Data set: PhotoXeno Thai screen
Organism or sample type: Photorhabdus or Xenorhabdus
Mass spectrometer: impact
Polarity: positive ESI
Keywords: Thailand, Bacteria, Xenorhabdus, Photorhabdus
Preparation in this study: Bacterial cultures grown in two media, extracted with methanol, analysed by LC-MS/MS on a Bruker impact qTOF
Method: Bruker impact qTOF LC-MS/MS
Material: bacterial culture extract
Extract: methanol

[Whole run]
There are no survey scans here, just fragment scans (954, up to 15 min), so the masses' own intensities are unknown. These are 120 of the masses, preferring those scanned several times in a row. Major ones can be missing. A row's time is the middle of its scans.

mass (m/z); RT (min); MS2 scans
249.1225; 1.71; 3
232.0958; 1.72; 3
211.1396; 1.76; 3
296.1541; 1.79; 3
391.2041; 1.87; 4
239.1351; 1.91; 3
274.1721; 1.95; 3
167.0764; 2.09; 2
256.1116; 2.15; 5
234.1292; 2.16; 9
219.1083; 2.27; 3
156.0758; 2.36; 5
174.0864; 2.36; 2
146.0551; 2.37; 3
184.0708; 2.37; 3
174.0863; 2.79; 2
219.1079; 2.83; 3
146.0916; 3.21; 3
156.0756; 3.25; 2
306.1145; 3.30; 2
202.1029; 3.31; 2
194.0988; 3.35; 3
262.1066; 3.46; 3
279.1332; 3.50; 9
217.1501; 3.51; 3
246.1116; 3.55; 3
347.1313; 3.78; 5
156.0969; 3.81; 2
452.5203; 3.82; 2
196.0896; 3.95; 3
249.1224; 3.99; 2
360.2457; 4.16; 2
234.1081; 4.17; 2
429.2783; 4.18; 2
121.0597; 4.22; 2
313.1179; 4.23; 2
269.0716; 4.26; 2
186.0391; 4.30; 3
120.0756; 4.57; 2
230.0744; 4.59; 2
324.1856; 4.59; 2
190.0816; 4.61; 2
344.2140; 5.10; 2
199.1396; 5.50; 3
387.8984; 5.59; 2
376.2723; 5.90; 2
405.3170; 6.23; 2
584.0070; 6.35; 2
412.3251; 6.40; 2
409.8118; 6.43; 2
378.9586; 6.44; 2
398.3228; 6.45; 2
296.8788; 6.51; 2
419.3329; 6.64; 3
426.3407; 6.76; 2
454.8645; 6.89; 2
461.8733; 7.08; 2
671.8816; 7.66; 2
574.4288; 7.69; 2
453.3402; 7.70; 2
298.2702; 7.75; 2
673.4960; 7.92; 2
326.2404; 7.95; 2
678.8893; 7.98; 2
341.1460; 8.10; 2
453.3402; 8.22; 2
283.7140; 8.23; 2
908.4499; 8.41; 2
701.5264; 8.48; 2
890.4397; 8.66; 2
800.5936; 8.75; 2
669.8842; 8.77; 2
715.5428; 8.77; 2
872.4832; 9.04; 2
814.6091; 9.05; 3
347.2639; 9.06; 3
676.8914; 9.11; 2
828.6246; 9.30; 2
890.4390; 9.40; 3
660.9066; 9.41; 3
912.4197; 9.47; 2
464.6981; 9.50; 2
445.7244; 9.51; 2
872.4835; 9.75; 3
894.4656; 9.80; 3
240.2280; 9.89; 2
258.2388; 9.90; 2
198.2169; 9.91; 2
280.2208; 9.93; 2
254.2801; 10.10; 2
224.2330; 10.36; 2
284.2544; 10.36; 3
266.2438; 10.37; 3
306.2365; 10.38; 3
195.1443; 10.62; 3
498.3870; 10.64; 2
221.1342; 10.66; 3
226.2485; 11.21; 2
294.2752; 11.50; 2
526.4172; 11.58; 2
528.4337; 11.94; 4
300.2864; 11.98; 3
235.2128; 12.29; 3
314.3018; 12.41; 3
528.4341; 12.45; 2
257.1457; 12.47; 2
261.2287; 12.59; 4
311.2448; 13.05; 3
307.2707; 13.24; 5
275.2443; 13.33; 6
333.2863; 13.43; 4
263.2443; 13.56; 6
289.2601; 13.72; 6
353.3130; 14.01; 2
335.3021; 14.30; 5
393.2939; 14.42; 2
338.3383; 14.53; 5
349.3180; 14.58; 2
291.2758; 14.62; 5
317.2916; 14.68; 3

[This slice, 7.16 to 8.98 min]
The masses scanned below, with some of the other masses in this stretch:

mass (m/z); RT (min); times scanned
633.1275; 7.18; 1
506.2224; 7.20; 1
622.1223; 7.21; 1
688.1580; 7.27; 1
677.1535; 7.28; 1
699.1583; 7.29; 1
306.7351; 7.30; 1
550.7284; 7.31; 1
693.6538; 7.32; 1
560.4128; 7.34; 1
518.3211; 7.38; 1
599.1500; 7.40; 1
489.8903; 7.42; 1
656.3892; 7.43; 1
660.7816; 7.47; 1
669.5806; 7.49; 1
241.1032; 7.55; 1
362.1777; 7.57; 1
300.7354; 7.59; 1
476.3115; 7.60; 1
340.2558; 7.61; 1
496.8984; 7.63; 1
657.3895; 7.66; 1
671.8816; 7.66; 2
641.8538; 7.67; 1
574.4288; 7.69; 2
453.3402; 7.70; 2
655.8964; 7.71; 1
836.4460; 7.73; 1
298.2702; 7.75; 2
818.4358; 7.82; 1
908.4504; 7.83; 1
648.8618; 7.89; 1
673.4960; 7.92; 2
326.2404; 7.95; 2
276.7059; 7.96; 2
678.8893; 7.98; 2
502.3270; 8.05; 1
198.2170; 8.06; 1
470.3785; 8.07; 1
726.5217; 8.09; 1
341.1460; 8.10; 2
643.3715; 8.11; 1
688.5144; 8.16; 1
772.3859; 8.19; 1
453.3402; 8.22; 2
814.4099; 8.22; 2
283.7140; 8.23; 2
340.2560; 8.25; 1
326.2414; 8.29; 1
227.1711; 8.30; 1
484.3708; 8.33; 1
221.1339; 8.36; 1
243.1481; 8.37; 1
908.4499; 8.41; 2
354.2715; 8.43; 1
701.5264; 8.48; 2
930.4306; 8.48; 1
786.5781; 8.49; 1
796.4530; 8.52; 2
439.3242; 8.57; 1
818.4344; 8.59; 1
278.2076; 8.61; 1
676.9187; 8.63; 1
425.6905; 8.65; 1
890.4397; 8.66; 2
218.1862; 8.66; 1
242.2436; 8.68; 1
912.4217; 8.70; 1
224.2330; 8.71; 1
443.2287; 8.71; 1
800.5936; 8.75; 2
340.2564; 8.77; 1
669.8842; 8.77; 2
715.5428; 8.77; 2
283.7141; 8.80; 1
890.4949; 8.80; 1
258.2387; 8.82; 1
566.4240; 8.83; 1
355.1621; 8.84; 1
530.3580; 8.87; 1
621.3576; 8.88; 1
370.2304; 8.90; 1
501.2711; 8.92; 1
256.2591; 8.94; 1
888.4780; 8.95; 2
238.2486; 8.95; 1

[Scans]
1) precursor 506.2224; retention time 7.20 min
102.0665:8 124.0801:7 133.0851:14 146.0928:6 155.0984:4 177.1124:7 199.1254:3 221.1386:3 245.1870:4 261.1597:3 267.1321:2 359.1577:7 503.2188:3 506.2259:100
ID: C26H33N3NaO6+; most likely C26H33N3O6 as [M+Na]+. No structure assigned. Another ion of the same compound would help confirm this.
Annotated peaks:
  102.0665 = C3H8N3O+

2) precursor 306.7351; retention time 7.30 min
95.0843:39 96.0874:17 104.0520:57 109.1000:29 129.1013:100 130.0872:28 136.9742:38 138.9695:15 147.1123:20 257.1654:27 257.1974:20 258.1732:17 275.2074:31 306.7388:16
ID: No confident formula. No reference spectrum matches.

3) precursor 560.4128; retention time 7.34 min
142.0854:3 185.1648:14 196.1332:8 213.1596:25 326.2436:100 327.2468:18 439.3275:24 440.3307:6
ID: Tentatively CNC(C(=O)NC(C(=O)N(C)C(C(=O)N(C)C(C(=O)NCCc1ccccc1)C(C)C)C(C)C)C(C)C)C(C)C or a related isomer (C31H53N5O4, [M+H]+). Likely class: Carboxylic acids and derivatives.
Annotated peaks:
  213.1596 = C11H21N2O2+
  196.1332 = C11H18NO2+
  185.1648 = C10H21N2O+

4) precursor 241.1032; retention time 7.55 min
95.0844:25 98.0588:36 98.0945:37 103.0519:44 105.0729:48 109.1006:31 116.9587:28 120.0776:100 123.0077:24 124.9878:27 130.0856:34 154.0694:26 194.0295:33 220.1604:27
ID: Fragments with one fitting formula: 98.0945 C6H12N+. No confident formula. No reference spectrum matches.

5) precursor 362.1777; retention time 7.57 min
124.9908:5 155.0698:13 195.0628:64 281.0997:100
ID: Tentatively CC1CC(=O)OC(C)CC(=O)OC(C)CC(=O)OC(C)CC(=O)O1 (C16H24O8, [M+NH4]+). Another ion of the same compound would help confirm this.
Annotated peaks:
  281.0997 = C14H17O6+
  195.0628 = C10H11O4+
  155.0698 = C8H11O3+

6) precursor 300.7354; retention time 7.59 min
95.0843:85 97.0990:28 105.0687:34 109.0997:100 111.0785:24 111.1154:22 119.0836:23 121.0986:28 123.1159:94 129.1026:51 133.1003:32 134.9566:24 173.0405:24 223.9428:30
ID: Fragments with one fitting formula: 97.0990 C7H13+. No confident formula. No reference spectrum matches.

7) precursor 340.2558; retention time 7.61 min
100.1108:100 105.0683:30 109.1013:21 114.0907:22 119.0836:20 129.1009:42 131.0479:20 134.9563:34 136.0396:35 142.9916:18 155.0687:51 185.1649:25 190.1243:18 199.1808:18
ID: Tentative composition C18H34N3O3+. Possibly formed in the source.
Annotated peaks:
  199.1808 = C11H23N2O+
  185.1649 = C10H21N2O+
  155.0687 = C8H11O3+
  136.0396 = C7H6NO2+
  131.0479 = C9H7O+
  129.1009 = C6H13N2O+
  119.0836 = C9H11+
  114.0907 = C6H12NO+
  109.1013 = C8H13+
  105.0683 = C8H9+
  100.1108 = C6H14N+

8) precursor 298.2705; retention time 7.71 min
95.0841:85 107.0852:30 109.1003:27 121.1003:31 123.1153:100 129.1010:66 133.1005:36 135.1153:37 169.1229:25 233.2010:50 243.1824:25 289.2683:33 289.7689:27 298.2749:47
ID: Tentative composition C18H36NO2+. This scan alone may not settle the call.
Annotated peaks:
  298.2749 = C18H36NO2+ (precursor)
  169.1229 = C10H17O2+
  135.1153 = C10H15+
  133.1005 = C10H13+
  123.1153 = C9H15+
  121.1003 = C9H13+
  109.1003 = C8H13+
  107.0852 = C8H11+
  95.0841 = C7H11+

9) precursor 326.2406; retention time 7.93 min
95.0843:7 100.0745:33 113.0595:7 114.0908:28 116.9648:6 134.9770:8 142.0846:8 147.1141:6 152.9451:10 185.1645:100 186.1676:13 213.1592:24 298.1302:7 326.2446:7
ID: Candidate ion formulas, none certain: C17H32N3O3+, score 0.25. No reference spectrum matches.

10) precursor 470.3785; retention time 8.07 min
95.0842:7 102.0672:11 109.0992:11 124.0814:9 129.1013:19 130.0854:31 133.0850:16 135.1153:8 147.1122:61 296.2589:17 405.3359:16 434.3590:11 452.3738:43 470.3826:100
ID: Neutral losses: 2 H2O to 434.3590. No confident formula. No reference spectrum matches.

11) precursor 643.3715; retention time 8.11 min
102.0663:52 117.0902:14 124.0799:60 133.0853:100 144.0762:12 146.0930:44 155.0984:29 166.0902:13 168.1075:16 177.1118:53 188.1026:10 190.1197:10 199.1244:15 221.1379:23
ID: C33H51N6O7+; most likely C33H50N6O7 as [M+H]+. No structure assigned. This scan alone may not settle the call.
Annotated peaks:
  188.1026 = C7H14N3O3+
  144.0762 = C5H10N3O2+
  117.0902 = C6H13O2+
  102.0663 = C3H8N3O+

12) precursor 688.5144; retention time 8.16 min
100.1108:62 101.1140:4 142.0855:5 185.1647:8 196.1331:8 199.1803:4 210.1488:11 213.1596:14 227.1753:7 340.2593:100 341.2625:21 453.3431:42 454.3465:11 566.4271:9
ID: C38H67N6O5+; most likely C38H66N6O5 as [M+H]+. No structure assigned. The selected precursor is its M+1 isotope peak.

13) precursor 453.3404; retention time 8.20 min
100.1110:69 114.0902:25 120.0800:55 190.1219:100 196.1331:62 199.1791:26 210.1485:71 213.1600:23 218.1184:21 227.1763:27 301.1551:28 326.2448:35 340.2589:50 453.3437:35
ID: Fragments with one fitting formula: 100.1110 C6H14N+. Candidate ion formulas, none certain: C24H45N4O4+, score 0.11. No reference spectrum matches.

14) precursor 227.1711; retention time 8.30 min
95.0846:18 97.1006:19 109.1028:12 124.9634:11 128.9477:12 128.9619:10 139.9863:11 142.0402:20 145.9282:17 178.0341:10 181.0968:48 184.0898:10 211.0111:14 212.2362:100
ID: No confident formula. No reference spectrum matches.

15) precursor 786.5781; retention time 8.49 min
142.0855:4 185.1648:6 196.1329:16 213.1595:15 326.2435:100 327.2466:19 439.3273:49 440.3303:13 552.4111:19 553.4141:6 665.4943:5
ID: Tentatively CNC(C(=O)NC(C(=O)N(C)C(C(=O)N(C)C(C(=O)N(C)C(C(=O)N(C)C(C(=O)NCCc1ccccc1)C(C)C)C(C)C)C(C)C)C(C)C)C(C)C)C(C)C or a related isomer (C43H75N7O6, [M+H]+). Likely class: Carboxylic acids and derivatives.
Possible structures for C43H75N7O6 [M+H]+ (probability):
  CNC(C(=O)NC(C(=O)N(C)C(C(=O)N(C)C(C(=O)N(C)C(C(=O)N(C)C(C(=O)NCCc1ccccc1)C(C)C)C(C)C)C(C)C)C(C)C)C(C)C)C(C)C (33%)
  CC(C)C(N)C(=O)N(C)C(C(=O)N(C)C(C(=O)N(C)C(C(=O)N(C)C(C(=O)N(C)C(C(=O)NCCc1ccccc1)C(C)C)C(C)C)C(C)C)C(C)C)C(C)C (in silico) (4%)
  other (63%)
Annotated peaks:
  213.1595 = C11H21N2O2+
  196.1329 = C11H18NO2+
  185.1648 = C10H21N2O+
  142.0855 = C7H12NO2+

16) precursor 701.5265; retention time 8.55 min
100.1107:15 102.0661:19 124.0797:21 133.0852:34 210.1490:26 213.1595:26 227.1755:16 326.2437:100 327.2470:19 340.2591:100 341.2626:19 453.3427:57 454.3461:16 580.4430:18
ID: [M+H]+ of C39H68N6O5; probably Rhabdopeptide 700.5, CNC(C(=O)N(C)C(CC(C)C)C(=O)N(C)C(C(=O)N(C)C(C(=O)N(C)C(C(=O)NCCc1ccccc1)C(C)C)C(C)C)C(C)C)C(C)C or a near isomer. Likely class: Carboxylic acids and derivatives.
Annotated peaks:
  213.1595 = C11H21N2O2+
  210.1490 = C12H20NO2+
  102.0661 = C3H8N3O+
  100.1107 = C6H14N+

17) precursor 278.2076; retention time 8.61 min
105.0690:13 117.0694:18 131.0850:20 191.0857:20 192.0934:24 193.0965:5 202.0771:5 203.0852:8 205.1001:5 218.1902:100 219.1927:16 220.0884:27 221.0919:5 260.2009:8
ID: Tentative composition C17H28NO2+.
Annotated peaks:
  260.2009 = C17H26NO+
  218.1902 = C15H24N+
  131.0850 = C10H11+
  117.0694 = C9H9+
  105.0690 = C8H9+

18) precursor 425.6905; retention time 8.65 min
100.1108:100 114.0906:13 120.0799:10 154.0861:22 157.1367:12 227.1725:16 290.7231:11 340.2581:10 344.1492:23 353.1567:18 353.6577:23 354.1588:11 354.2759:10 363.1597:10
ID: Fragments with one fitting formula: 100.1108 C6H14N+. No confident formula. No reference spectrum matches.

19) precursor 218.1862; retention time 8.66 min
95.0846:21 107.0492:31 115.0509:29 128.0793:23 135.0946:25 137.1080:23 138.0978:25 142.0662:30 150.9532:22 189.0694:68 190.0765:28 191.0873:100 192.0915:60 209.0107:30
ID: No confident formula. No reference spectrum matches.

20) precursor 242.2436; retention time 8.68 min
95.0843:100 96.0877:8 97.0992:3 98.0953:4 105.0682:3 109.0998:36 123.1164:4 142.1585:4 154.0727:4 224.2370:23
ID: Candidate ion formulas, none certain: C15H32NO+, score 0.28. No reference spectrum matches.

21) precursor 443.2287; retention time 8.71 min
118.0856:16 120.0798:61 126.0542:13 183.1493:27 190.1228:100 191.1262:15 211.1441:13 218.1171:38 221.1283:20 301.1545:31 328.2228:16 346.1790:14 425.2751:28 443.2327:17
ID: Fragments with one fitting formula: 118.0856 C5H12NO2+. No confident formula. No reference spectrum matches.

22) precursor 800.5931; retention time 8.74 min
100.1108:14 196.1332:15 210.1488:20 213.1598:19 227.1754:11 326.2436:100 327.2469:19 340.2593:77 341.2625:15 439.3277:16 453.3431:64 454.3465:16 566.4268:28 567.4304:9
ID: C44H78N7O6+; most likely C44H77N7O6 as [M+H]+. No structure assigned.
Possible structures for C44H77N7O6 [M+H]+ (probability):
  Rhabdopeptide 5, CNC(CC(C)C)C(=O)N(C)C(C(=O)NC(C(=O)N(C)C(C(=O)N(C)C(C(=O)N(C)C(C(=O)NCCc1ccccc1)C(C)C)C(C)C)C(C)C)C(C)C)C(C)C (15%)
  CNC(CC(C)C)C(=O)NC(C(=O)N(C)C(C(=O)N(C)C(C(=O)N(C)C(C(=O)N(C)C(C(=O)NCCc1ccccc1)C(C)C)C(C)C)C(C)C)C(C)C)C(C)C (5%)
  CC(C)C(NC(=O)C(C(C)C)N(C)C)C(=O)N(C)C(C(=O)N(C)C(C(=O)N(C)C(C(=O)N(C)C(C(=O)NCCc1ccccc1)C(C)C)C(C)C)C(C)C)C(C)C (in silico) (5%)
  other (75%)
Annotated peaks:
  213.1598 = C11H21N2O2+
  210.1488 = C12H20NO2+
  196.1332 = C11H18NO2+
  100.1108 = C6H14N+

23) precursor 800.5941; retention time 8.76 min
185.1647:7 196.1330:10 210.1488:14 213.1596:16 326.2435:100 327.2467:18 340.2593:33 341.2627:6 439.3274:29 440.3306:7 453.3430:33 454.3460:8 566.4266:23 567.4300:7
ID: C44H78N7O6+; most likely C44H77N7O6 as [M+H]+. No structure assigned.
Possible structures for C44H77N7O6 [M+H]+ (probability):
  Rhabdopeptide 5, CNC(CC(C)C)C(=O)N(C)C(C(=O)NC(C(=O)N(C)C(C(=O)N(C)C(C(=O)N(C)C(C(=O)NCCc1ccccc1)C(C)C)C(C)C)C(C)C)C(C)C)C(C)C (15%)
  CNC(CC(C)C)C(=O)NC(C(=O)N(C)C(C(=O)N(C)C(C(=O)N(C)C(C(=O)N(C)C(C(=O)NCCc1ccccc1)C(C)C)C(C)C)C(C)C)C(C)C)C(C)C (5%)
  CC(C)C(NC(=O)C(C(C)C)N(C)C)C(=O)N(C)C(C(=O)N(C)C(C(=O)N(C)C(C(=O)N(C)C(C(=O)NCCc1ccccc1)C(C)C)C(C)C)C(C)C)C(C)C (in silico) (5%)
  other (75%)
Annotated peaks:
  213.1596 = C11H21N2O2+
  210.1488 = C12H20NO2+
  196.1330 = C11H18NO2+
  185.1647 = C10H21N2O+

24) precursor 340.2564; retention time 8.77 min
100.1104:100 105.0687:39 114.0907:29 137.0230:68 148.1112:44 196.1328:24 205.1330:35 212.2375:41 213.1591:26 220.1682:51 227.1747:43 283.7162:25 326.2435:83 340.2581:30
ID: Fragments with one fitting formula: 100.1104 C6H14N+. No confident formula. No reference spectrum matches.

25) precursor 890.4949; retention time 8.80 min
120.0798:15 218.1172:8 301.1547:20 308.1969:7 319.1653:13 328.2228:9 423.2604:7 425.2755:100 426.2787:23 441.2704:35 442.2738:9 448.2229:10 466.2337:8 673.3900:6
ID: C47H68N7O10+; most likely C47H67N7O10 as [M+H]+. No structure assigned. Likely class: Peptidomimetics.
Annotated peaks:
  218.1172 = C13H16NO2+
  120.0798 = C8H10N+

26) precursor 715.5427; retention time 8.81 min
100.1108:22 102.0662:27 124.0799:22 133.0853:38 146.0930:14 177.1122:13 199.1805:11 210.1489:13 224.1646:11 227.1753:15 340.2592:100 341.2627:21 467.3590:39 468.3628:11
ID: Tentative composition C40H71N6O5+.
Annotated peaks:
  227.1753 = C12H23N2O2+
  224.1646 = C13H22NO2+
  210.1489 = C12H20NO2+
  199.1805 = C11H23N2O+
  102.0662 = C3H8N3O+
  100.1108 = C6H14N+

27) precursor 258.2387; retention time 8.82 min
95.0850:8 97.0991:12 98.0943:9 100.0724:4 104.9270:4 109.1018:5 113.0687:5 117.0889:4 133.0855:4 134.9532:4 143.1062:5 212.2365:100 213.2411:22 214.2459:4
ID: Fragments with one fitting formula: 98.0943 C6H12N+, 97.0991 C7H13+. Candidate ion formulas, none certain: C15H32NO2+, score 0.36. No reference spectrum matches.

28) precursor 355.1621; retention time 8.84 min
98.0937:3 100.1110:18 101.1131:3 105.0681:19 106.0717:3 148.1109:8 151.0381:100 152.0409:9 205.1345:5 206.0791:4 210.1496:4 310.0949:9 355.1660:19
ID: Tentative composition C20H23N2O4+.
Annotated peaks:
  355.1660 = C20H23N2O4+ (precursor)
  205.1345 = C12H17N2O+
  151.0381 = C8H7O3+
  148.1109 = C10H14N+
  105.0681 = C8H9+
  100.1110 = C6H14N+

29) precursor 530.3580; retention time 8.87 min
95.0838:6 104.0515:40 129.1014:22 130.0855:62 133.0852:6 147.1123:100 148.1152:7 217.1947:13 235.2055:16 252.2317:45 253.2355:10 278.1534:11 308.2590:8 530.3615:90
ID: Tentative composition C27H52N3O5S+.
Possible structures for C27H51N3O5S [M+H]+ (probability):
  CCCCCCC=CCCCCCC(O)CC(=O)NC(CCSC)C(=O)NC(CCCCN)C(=O)O (in silico) (19%)
  other (81%)
Annotated peaks:
  530.3615 = C27H52N3O5S+ (precursor)
  308.2590 = C19H34NO2+
  252.2317 = C16H30NO+
  235.2055 = C16H27O+
  147.1123 = C6H15N2O2+
  130.0855 = C6H12NO2+
  129.1014 = C6H13N2O+
  104.0515 = C4H10NS+
  95.0838 = C7H11+

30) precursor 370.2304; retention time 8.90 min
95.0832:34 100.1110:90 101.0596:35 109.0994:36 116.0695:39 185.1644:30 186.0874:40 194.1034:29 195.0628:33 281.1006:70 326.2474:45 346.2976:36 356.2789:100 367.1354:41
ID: Fragments with one fitting formula: 116.0695 C5H10NO2+, 100.1110 C6H14N+. No confident formula. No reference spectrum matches.

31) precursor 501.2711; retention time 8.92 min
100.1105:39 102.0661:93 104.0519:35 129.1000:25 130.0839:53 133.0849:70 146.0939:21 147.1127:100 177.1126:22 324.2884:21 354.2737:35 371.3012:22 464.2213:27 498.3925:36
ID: Fragments with one fitting formula: 100.1105 C6H14N+. No confident formula. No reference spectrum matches.

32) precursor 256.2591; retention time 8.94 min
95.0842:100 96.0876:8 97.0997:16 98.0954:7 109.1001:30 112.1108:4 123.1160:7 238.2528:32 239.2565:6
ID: Tentative composition C16H34NO+. Another ion of the same compound would help confirm this.
Annotated peaks:
  238.2528 = C16H32N+
  123.1160 = C9H15+
  109.1001 = C8H13+
  98.0954 = C6H12N+
  97.0997 = C7H13+
  95.0842 = C7H11+

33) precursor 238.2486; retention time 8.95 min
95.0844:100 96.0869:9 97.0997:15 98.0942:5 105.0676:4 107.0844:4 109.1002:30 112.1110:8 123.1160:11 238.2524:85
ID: Tentative composition C16H32N+.
Annotated peaks:
  238.2524 = C16H32N+ (precursor)
  123.1160 = C9H15+
  112.1110 = C7H14N+
  109.1002 = C8H13+
  107.0844 = C8H11+
  98.0942 = C6H12N+
  97.0997 = C7H13+
  95.0844 = C7H11+

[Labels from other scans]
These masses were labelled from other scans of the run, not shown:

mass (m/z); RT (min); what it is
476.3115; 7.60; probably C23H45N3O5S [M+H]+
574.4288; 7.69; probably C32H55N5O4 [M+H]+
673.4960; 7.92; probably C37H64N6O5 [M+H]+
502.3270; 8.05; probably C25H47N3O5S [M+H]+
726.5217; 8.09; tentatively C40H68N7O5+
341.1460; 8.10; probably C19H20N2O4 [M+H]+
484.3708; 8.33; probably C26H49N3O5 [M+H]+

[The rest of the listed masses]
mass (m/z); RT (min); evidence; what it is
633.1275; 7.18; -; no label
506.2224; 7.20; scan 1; probably C26H33N3O6 [M+Na]+
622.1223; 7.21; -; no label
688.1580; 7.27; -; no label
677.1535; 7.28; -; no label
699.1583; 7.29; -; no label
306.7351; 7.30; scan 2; no label
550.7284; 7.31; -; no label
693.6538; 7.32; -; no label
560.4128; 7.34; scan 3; tentatively CNC(C(=O)NC(C(=O)N(C)C(C(=O)N(C)C(C(=O)NCCc1ccccc1)C(C)C)C(C)C)C(C)C)C(C)C or an isomer, C31H53N5O4 [M+H]+
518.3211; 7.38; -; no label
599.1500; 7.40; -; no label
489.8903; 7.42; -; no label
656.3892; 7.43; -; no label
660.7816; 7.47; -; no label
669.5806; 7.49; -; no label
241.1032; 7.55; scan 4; no label
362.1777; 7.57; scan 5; tentatively CC1CC(=O)OC(C)CC(=O)OC(C)CC(=O)OC(C)CC(=O)O1, C16H24O8 [M+NH4]+
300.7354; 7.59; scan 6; no label
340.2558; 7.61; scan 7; tentatively C18H34N3O3+
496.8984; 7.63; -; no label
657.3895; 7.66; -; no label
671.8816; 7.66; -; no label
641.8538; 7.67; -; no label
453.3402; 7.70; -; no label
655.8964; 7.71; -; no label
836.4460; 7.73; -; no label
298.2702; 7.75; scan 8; tentatively C18H36NO2+
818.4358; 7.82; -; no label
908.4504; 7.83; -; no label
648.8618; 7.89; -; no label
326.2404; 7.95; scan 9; no label
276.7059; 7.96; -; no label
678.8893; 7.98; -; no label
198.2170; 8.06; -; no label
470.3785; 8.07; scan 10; no label
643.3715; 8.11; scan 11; probably C33H50N6O7 [M+H]+
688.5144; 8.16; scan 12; perhaps an isotope peak of C38H67N6O5+
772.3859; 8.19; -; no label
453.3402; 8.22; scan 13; no label
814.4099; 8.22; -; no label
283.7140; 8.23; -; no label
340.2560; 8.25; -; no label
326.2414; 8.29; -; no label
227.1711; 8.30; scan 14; no label
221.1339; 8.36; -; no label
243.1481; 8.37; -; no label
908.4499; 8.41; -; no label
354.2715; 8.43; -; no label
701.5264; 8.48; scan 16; likely Rhabdopeptide 700.5 or an isomer, C39H68N6O5 [M+H]+
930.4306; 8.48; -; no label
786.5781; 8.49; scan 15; tentatively CNC(C(=O)NC(C(=O)N(C)C(C(=O)N(C)C(C(=O)N(C)C(C(=O)N(C)C(C(=O)NCCc1ccccc1)C(C)C)C(C)C)C(C)C)C(C)C)C(C)C)C(C)C or an isomer, C43H75N7O6 [M+H]+
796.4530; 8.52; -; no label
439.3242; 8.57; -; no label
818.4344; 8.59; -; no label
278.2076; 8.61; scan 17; tentatively C17H28NO2+
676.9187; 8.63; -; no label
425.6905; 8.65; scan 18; no label
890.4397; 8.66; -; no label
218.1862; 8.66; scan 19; no label
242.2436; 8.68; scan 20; no label
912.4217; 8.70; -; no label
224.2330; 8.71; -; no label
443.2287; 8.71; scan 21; no label
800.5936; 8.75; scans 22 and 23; probably C44H77N7O6 [M+H]+
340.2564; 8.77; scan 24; no label
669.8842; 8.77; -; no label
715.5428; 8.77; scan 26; tentatively C40H71N6O5+
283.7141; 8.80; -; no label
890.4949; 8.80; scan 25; probably C47H67N7O10 [M+H]+
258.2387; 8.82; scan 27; no label
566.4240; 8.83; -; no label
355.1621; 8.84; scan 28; tentatively C20H23N2O4+
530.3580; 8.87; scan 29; tentatively C27H52N3O5S+
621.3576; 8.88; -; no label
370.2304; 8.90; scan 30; no label
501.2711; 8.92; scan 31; no label
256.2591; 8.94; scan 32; tentatively C16H34NO+
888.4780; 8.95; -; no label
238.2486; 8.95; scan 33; tentatively C16H32N+